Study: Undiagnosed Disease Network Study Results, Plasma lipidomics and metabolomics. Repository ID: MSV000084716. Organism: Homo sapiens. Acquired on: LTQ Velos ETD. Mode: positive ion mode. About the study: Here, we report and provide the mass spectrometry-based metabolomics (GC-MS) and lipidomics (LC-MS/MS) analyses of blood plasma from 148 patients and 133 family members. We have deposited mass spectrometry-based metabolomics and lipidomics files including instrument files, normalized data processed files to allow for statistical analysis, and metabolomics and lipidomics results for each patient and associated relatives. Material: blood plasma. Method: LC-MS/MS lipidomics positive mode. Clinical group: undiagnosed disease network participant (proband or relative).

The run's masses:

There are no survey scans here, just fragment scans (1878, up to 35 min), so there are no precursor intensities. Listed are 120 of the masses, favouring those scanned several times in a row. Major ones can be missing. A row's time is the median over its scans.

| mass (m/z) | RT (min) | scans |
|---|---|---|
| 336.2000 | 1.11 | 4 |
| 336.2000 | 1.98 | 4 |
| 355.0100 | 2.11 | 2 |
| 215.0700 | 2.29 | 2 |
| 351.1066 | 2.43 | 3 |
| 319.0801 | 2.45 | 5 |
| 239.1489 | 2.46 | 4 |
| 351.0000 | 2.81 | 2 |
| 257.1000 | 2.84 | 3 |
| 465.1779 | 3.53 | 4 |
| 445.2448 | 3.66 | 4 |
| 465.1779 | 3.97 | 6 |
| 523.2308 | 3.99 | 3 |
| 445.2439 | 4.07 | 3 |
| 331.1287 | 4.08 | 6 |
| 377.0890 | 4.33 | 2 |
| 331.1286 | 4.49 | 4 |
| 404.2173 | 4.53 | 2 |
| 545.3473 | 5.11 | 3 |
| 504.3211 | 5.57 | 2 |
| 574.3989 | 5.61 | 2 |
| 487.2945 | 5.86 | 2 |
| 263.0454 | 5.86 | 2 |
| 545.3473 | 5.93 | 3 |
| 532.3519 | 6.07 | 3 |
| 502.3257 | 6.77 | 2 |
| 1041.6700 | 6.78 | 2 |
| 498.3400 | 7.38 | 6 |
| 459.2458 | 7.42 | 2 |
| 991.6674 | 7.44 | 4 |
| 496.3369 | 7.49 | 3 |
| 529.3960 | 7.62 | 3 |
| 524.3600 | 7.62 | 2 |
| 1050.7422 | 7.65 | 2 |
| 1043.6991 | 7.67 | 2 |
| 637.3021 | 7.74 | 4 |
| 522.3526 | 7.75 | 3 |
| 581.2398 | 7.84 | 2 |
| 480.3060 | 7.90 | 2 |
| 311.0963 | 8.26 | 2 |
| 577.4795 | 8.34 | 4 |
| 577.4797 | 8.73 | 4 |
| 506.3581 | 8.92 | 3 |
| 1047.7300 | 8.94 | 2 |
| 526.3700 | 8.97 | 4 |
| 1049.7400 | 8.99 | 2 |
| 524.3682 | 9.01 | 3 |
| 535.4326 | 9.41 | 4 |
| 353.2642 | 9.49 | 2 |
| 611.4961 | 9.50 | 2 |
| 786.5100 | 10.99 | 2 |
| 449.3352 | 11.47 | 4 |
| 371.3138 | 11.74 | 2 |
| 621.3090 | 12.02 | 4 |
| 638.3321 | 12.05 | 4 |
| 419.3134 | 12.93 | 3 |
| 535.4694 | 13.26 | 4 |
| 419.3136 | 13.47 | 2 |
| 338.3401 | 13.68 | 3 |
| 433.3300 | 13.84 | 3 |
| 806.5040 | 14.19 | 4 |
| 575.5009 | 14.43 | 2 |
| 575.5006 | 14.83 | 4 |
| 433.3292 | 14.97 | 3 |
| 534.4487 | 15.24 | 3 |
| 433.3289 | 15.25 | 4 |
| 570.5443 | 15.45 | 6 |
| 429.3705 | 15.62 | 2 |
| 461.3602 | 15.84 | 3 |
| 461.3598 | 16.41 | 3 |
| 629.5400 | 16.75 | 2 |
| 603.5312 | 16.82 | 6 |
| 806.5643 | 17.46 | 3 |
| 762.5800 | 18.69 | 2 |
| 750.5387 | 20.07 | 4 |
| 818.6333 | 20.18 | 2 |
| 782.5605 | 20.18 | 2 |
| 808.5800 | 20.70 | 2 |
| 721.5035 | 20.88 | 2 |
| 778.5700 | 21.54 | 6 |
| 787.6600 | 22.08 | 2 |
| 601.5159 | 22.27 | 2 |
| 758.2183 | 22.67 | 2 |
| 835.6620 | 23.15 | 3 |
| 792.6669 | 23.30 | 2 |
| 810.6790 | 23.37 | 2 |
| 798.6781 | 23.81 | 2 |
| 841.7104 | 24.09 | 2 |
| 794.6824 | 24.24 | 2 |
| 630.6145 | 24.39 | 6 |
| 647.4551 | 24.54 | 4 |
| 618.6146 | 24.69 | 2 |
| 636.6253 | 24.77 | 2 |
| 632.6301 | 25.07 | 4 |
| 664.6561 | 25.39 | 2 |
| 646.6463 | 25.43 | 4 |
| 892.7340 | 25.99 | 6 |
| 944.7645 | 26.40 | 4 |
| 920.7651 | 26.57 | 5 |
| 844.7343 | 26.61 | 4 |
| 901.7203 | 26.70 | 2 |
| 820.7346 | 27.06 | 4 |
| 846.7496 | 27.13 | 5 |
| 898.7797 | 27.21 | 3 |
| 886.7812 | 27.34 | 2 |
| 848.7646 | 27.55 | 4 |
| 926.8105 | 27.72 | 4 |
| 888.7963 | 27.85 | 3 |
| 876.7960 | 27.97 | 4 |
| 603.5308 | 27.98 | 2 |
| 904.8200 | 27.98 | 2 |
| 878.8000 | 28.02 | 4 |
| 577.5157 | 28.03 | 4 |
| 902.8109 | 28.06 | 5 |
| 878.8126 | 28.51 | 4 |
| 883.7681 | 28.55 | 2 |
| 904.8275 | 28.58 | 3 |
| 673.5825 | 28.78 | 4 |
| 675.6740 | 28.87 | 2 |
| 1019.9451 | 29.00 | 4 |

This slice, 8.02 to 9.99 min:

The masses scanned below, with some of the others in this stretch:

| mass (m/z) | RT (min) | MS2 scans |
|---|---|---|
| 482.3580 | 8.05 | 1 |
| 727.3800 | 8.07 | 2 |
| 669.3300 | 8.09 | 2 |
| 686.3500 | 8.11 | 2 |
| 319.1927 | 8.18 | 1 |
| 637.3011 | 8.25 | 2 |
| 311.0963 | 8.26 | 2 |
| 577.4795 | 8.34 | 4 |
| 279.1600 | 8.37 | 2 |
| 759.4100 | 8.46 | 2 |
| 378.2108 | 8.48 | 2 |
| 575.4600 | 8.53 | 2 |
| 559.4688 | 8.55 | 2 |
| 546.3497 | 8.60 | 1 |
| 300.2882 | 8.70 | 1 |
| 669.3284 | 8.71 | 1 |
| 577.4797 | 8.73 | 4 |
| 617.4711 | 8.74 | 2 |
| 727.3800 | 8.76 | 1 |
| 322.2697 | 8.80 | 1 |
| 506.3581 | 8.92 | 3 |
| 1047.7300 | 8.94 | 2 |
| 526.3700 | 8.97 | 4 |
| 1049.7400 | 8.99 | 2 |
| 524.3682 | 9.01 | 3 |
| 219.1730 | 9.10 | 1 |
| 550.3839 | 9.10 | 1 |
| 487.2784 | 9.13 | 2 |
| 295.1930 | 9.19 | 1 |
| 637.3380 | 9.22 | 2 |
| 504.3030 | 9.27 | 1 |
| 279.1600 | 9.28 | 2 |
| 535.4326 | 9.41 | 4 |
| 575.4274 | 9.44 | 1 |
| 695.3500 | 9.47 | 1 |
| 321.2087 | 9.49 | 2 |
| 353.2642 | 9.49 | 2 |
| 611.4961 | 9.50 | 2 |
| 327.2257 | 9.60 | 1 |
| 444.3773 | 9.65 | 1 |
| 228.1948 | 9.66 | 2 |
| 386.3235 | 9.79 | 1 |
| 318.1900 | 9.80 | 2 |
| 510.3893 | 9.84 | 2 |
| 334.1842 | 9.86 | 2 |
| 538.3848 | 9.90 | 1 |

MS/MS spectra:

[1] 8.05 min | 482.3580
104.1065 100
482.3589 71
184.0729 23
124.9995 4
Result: Likely the lipid LPC O-16:0 (C24H52NO6P, [M+H]+). (p = 0.84).
Assigned peaks:
  104.1065: C5H14NO+
  124.9995: C2H6O4P+
  184.0729: C5H15NO4P+
  482.3589: precursor

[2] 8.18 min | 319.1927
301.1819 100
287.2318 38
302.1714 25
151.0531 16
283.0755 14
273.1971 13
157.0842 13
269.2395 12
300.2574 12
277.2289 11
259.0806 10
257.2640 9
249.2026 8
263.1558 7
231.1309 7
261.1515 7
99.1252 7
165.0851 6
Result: Best ion formula, uncertain: C15H28NO6+. The selected precursor is its M+1 isotope peak.

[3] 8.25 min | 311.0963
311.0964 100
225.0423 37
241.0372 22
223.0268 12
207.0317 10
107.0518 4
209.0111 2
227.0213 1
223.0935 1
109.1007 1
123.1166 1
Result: Reads as siloxane background ion. (p = 0.95)

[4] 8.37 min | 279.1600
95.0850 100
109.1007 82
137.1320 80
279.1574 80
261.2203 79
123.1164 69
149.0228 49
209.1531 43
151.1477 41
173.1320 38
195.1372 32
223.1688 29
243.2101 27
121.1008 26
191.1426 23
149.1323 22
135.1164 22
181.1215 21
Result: Ranked ion formulas (unconfirmed): C13H27O4S+, score 0.67. Top candidate: [M+H]+ of C13H26O4S. If C13H27O4S+: fragments: 209.1531 C13H21O2+, 195.1372 C12H19O2+, 191.1426 C13H19O+, 181.1215 C11H17O2+, 173.1320 C13H17+, 151.1477 C11H19+, 149.1323 C11H17+, 137.1320 C10H17+, 135.1164 C10H15+, 123.1164 C9H15+, 121.1008 C9H13+, 109.1007 C8H13+, 95.0850 C7H11+.

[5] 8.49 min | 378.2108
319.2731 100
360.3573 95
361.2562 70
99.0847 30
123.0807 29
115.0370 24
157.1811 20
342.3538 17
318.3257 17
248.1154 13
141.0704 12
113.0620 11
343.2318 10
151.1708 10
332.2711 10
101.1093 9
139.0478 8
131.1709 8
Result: Best ion formula, uncertain: C17H32NO8+. A better scan would help confirm this. Much of the strong signal is not assigned to this ion.

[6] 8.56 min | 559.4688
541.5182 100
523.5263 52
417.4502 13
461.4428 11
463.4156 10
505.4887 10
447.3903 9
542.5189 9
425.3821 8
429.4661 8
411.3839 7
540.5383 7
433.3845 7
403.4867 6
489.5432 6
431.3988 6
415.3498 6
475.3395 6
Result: Composition C36H63O4+; not identified further. A better scan would help confirm this.

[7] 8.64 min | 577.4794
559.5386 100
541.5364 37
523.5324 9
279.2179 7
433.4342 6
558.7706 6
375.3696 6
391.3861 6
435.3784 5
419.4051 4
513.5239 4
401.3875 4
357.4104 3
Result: Composition C36H65O5+; not identified further. A better scan would help confirm this. Much of the strong signal is not assigned to this ion.

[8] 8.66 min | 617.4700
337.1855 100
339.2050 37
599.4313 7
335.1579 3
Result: Best ion formula, uncertain: C36H66NaO6+. A better scan would help confirm this.

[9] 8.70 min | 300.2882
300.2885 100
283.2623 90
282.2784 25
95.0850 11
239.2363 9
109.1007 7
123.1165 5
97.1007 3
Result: Likely Palmitoylethanolamide, CCCCCCCCCCCCCCCC(=O)NCCO or a close isomer (C18H37NO2, [M+H]+). (p = 0.74). Class: Organonitrogen compounds.
Assigned peaks:
  95.0850: C7H11+
  109.1007: C8H13+
  123.1165: C9H15+
  239.2363: C16H31O+ (loss of C2H7NO)
  282.2784: C18H36NO+ (loss of H2O)
  283.2623: C18H35O2+ (loss of NH3)
  300.2885: precursor

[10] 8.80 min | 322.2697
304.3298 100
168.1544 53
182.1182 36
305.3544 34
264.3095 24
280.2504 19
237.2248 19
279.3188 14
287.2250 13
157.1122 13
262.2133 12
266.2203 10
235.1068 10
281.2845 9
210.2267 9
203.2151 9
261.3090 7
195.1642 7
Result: Composition C18H37NNaO2+; not identified further. This ion alone may not settle the call. Much of the strong signal is not assigned to this ion.

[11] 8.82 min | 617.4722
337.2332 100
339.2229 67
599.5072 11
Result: Best ion formula, uncertain: C36H66NaO6+. (p = 0.70).
Assigned peaks:
  337.2332: C18H34NaO4+

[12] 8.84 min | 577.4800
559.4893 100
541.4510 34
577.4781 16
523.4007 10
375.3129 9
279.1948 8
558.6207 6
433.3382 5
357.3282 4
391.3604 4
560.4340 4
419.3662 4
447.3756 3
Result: Composition C36H65O5+; not identified further. A better scan would help confirm this. Much of the strong signal is not assigned to this ion.

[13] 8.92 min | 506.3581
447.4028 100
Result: Best ion formula, uncertain: C26H53NO6P+.

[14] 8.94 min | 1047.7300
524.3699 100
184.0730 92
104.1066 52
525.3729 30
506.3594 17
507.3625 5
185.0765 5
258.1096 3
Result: Composition C52H109N2O14P2+; not identified further. (p = 0.99). Class: Glycerophospholipids.
Assigned peaks:
  104.1066: C5H14NO+
  184.0730: C5H15NO4P+

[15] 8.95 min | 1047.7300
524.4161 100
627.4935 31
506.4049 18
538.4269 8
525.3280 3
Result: Composition C52H109N2O14P2+; not identified further. A better scan would help confirm this. Much of the strong signal is not assigned to this ion.

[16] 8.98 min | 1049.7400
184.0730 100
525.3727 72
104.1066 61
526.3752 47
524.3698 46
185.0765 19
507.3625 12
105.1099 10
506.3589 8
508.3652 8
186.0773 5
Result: Best ion formula, uncertain: C52H109N2O14P2+. The selected precursor is its M+2 isotope peak.

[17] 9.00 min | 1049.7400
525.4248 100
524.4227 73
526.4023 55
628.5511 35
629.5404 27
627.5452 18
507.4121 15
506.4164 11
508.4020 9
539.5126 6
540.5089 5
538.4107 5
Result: Best ion formula, uncertain: C52H109N2O14P2+. The selected precursor is its M+2 isotope peak.

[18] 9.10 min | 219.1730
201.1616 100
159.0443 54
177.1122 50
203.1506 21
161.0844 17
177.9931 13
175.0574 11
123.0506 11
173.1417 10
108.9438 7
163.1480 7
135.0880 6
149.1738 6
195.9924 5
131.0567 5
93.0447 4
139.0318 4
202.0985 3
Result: Composition C15H23O+; not identified further. A better scan would help confirm this. Much of the strong signal is not assigned to this ion.

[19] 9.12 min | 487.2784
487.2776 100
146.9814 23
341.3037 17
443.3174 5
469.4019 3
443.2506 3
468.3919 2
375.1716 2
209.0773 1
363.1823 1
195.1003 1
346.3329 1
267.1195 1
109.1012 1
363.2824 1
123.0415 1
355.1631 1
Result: Likely formula C23H45O7P ([M+Na]+, ion C23H45NaO7P+). (p = 0.86). Class: Glycerophospholipids.
Chance of each structure for C23H45O7P [M+Na]+:
  CCCCCCCCCCCCCCCCCC(=O)OCC(O)COP1(=O)OCCO1 (in silico): 19%
  other: 81%
Assigned peaks:
  146.9814: C2H5NaO4P+
  195.1003: C11H15O3+
  209.0773: C9H14NaO4+
  341.3037: C21H41O3+
  443.2506: C21H41NaO6P+ (loss of C2H4O)
  487.2776: precursor

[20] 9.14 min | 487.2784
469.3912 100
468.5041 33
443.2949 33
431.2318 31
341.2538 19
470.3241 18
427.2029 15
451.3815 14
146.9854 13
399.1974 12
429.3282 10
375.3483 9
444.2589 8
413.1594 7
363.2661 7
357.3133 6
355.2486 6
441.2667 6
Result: Best ion formula, uncertain: C23H45NaO7P+. A better scan would help confirm this.

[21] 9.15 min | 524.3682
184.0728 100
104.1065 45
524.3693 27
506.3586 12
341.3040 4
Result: LPC 18:0, C26H54NO7P, [M+H]+; lysophosphatidylcholine by its class-specific fragments.
Assigned peaks:
  104.1065: C5H14NO+
  184.0728: C5H15NO4P+
  506.3586: C26H53NO6P+ (loss of H2O)
  524.3693: precursor

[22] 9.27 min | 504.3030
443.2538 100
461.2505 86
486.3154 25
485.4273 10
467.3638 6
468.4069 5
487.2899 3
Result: Best ion formula, uncertain: C23H48NNaO7P+.

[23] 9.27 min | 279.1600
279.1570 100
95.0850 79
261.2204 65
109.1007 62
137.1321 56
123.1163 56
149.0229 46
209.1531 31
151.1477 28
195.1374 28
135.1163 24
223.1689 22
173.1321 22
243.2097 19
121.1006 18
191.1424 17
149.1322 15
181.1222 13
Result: Low-mass fragments fit 173.1321 C13H17+, 151.1477 C11H19+, 149.1322 C11H17+, 137.1321 C10H17+, 135.1163 C10H15+, 123.1163 C9H15+, 121.1006 C9H13+, 109.1007 C8H13+, 95.0850 C7H11+.

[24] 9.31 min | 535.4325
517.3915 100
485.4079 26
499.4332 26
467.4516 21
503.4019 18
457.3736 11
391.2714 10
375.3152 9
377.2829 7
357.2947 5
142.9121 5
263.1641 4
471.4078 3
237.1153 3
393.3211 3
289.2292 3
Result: Best ion formula, uncertain: C33H59O5+. A better scan would help confirm this. Much of the strong signal is not assigned to this ion.

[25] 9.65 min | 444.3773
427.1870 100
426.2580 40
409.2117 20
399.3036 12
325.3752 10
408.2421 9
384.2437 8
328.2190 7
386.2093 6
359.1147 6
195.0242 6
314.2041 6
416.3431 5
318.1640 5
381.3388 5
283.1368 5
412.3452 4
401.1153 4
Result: Reads as siloxane background ion. A better scan would help confirm this. (p = 0.93)

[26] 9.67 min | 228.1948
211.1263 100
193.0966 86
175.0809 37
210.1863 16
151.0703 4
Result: Best ion formula, uncertain: C13H26NO2+. A better scan would help confirm this. Much of the strong signal is not assigned to this ion.

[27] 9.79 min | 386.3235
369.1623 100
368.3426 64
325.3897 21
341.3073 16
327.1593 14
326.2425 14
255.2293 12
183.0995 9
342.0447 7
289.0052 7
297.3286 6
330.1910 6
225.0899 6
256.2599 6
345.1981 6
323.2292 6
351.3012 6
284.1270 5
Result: Best ion formula, uncertain: C22H44NO4+. A better scan would help confirm this. Much of the strong signal is not assigned to this ion.

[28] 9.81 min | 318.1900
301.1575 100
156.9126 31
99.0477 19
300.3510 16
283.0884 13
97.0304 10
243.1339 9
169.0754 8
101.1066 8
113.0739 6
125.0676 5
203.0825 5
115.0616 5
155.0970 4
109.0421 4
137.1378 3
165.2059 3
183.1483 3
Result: Best ion formula, uncertain: C15H28NO6+. A better scan would help confirm this. Much of the strong signal is not assigned to this ion.

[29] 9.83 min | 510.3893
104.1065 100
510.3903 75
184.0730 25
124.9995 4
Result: Likely the lipid LPC O-18:0 (C26H56NO6P, [M+H]+). (p = 0.76).
Assigned peaks:
  104.1065: C5H14NO+
  124.9995: C2H6O4P+
  184.0730: C5H15NO4P+
  510.3903: precursor

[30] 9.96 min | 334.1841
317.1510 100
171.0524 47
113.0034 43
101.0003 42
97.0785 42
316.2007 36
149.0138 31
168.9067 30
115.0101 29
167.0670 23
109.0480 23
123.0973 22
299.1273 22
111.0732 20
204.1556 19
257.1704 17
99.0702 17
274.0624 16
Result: Composition C15H28NO7+; not identified further. A better scan would help confirm this. Much of the strong signal is not assigned to this ion.

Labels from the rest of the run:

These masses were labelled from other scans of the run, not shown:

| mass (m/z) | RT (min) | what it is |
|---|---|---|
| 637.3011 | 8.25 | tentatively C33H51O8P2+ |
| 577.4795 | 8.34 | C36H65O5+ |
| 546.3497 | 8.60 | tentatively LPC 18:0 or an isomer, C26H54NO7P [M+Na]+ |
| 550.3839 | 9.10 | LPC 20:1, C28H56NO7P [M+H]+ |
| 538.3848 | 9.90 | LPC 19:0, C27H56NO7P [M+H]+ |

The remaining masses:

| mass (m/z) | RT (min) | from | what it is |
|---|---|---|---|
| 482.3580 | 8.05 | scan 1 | likely LPC O-16:0, C24H52NO6P [M+H]+ |
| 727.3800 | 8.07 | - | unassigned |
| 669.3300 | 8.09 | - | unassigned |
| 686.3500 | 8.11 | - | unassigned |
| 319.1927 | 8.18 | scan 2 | perhaps an isotope peak of C15H28NO6+ |
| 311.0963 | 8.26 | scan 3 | probably a siloxane background ion |
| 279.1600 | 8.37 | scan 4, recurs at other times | unassigned (perhaps background, or a peak's tail) |
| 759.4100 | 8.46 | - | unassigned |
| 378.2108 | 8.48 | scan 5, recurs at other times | tentatively C17H32NO8+ (the spectrum may be mixed) (perhaps background, or a peak's tail) |
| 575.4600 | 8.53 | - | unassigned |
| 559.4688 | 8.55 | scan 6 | probably C36H63O4+ |
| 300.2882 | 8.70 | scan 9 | likely Palmitoylethanolamide or an isomer, C18H37NO2 [M+H]+ |
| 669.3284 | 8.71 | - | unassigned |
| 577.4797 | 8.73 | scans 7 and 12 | probably C36H65O5+ (the spectrum may be mixed) |
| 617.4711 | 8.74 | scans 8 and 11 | tentatively C36H66NaO6+ |
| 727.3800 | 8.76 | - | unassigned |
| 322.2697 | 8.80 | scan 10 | probably C18H37NNaO2+ (the spectrum may be mixed) |
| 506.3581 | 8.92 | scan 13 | tentatively C26H53NO6P+ |
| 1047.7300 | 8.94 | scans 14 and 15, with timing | probably [2M+H]+ of the molecule that gives 524.3682 (LPC 18:0) |
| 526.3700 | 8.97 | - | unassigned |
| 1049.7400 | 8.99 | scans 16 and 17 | perhaps an isotope peak of C52H109N2O14P2+ |
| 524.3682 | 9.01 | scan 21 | LPC 18:0, C26H54NO7P [M+H]+ |
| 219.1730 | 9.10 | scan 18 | probably C15H23O+ (the spectrum may be mixed) |
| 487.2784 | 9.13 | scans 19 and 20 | probably C23H45O7P [M+Na]+ |
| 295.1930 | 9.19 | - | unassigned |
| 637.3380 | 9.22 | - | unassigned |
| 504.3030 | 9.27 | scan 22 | tentatively C23H48NNaO7P+ |
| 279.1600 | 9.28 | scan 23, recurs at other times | unassigned (perhaps background, or a peak's tail) |
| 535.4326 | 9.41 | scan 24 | tentatively C33H59O5+ (the spectrum may be mixed) |
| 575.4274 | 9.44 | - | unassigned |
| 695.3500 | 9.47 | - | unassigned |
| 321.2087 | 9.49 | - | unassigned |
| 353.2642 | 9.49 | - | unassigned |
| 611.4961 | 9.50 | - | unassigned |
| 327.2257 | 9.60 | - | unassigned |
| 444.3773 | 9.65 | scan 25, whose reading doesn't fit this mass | unassigned |
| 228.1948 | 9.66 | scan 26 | tentatively C13H26NO2+ (the spectrum may be mixed) |
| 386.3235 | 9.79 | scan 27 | tentatively C22H44NO4+ (the spectrum may be mixed) |
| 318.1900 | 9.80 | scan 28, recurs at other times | tentatively C15H28NO6+ (the spectrum may be mixed) (perhaps background, or a peak's tail) |
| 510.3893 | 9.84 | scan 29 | likely LPC O-18:0, C26H56NO6P [M+H]+ |
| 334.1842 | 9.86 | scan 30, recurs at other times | probably C15H28NO7+ (the spectrum may be mixed) (perhaps background, or a peak's tail) |

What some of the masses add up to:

- At 9.01 min, 2 masses probably come from one molecule, LPC 18:0 (C26H54NO7P): 524.3682 [M+H]+ and 1047.7300 [2M+H]+.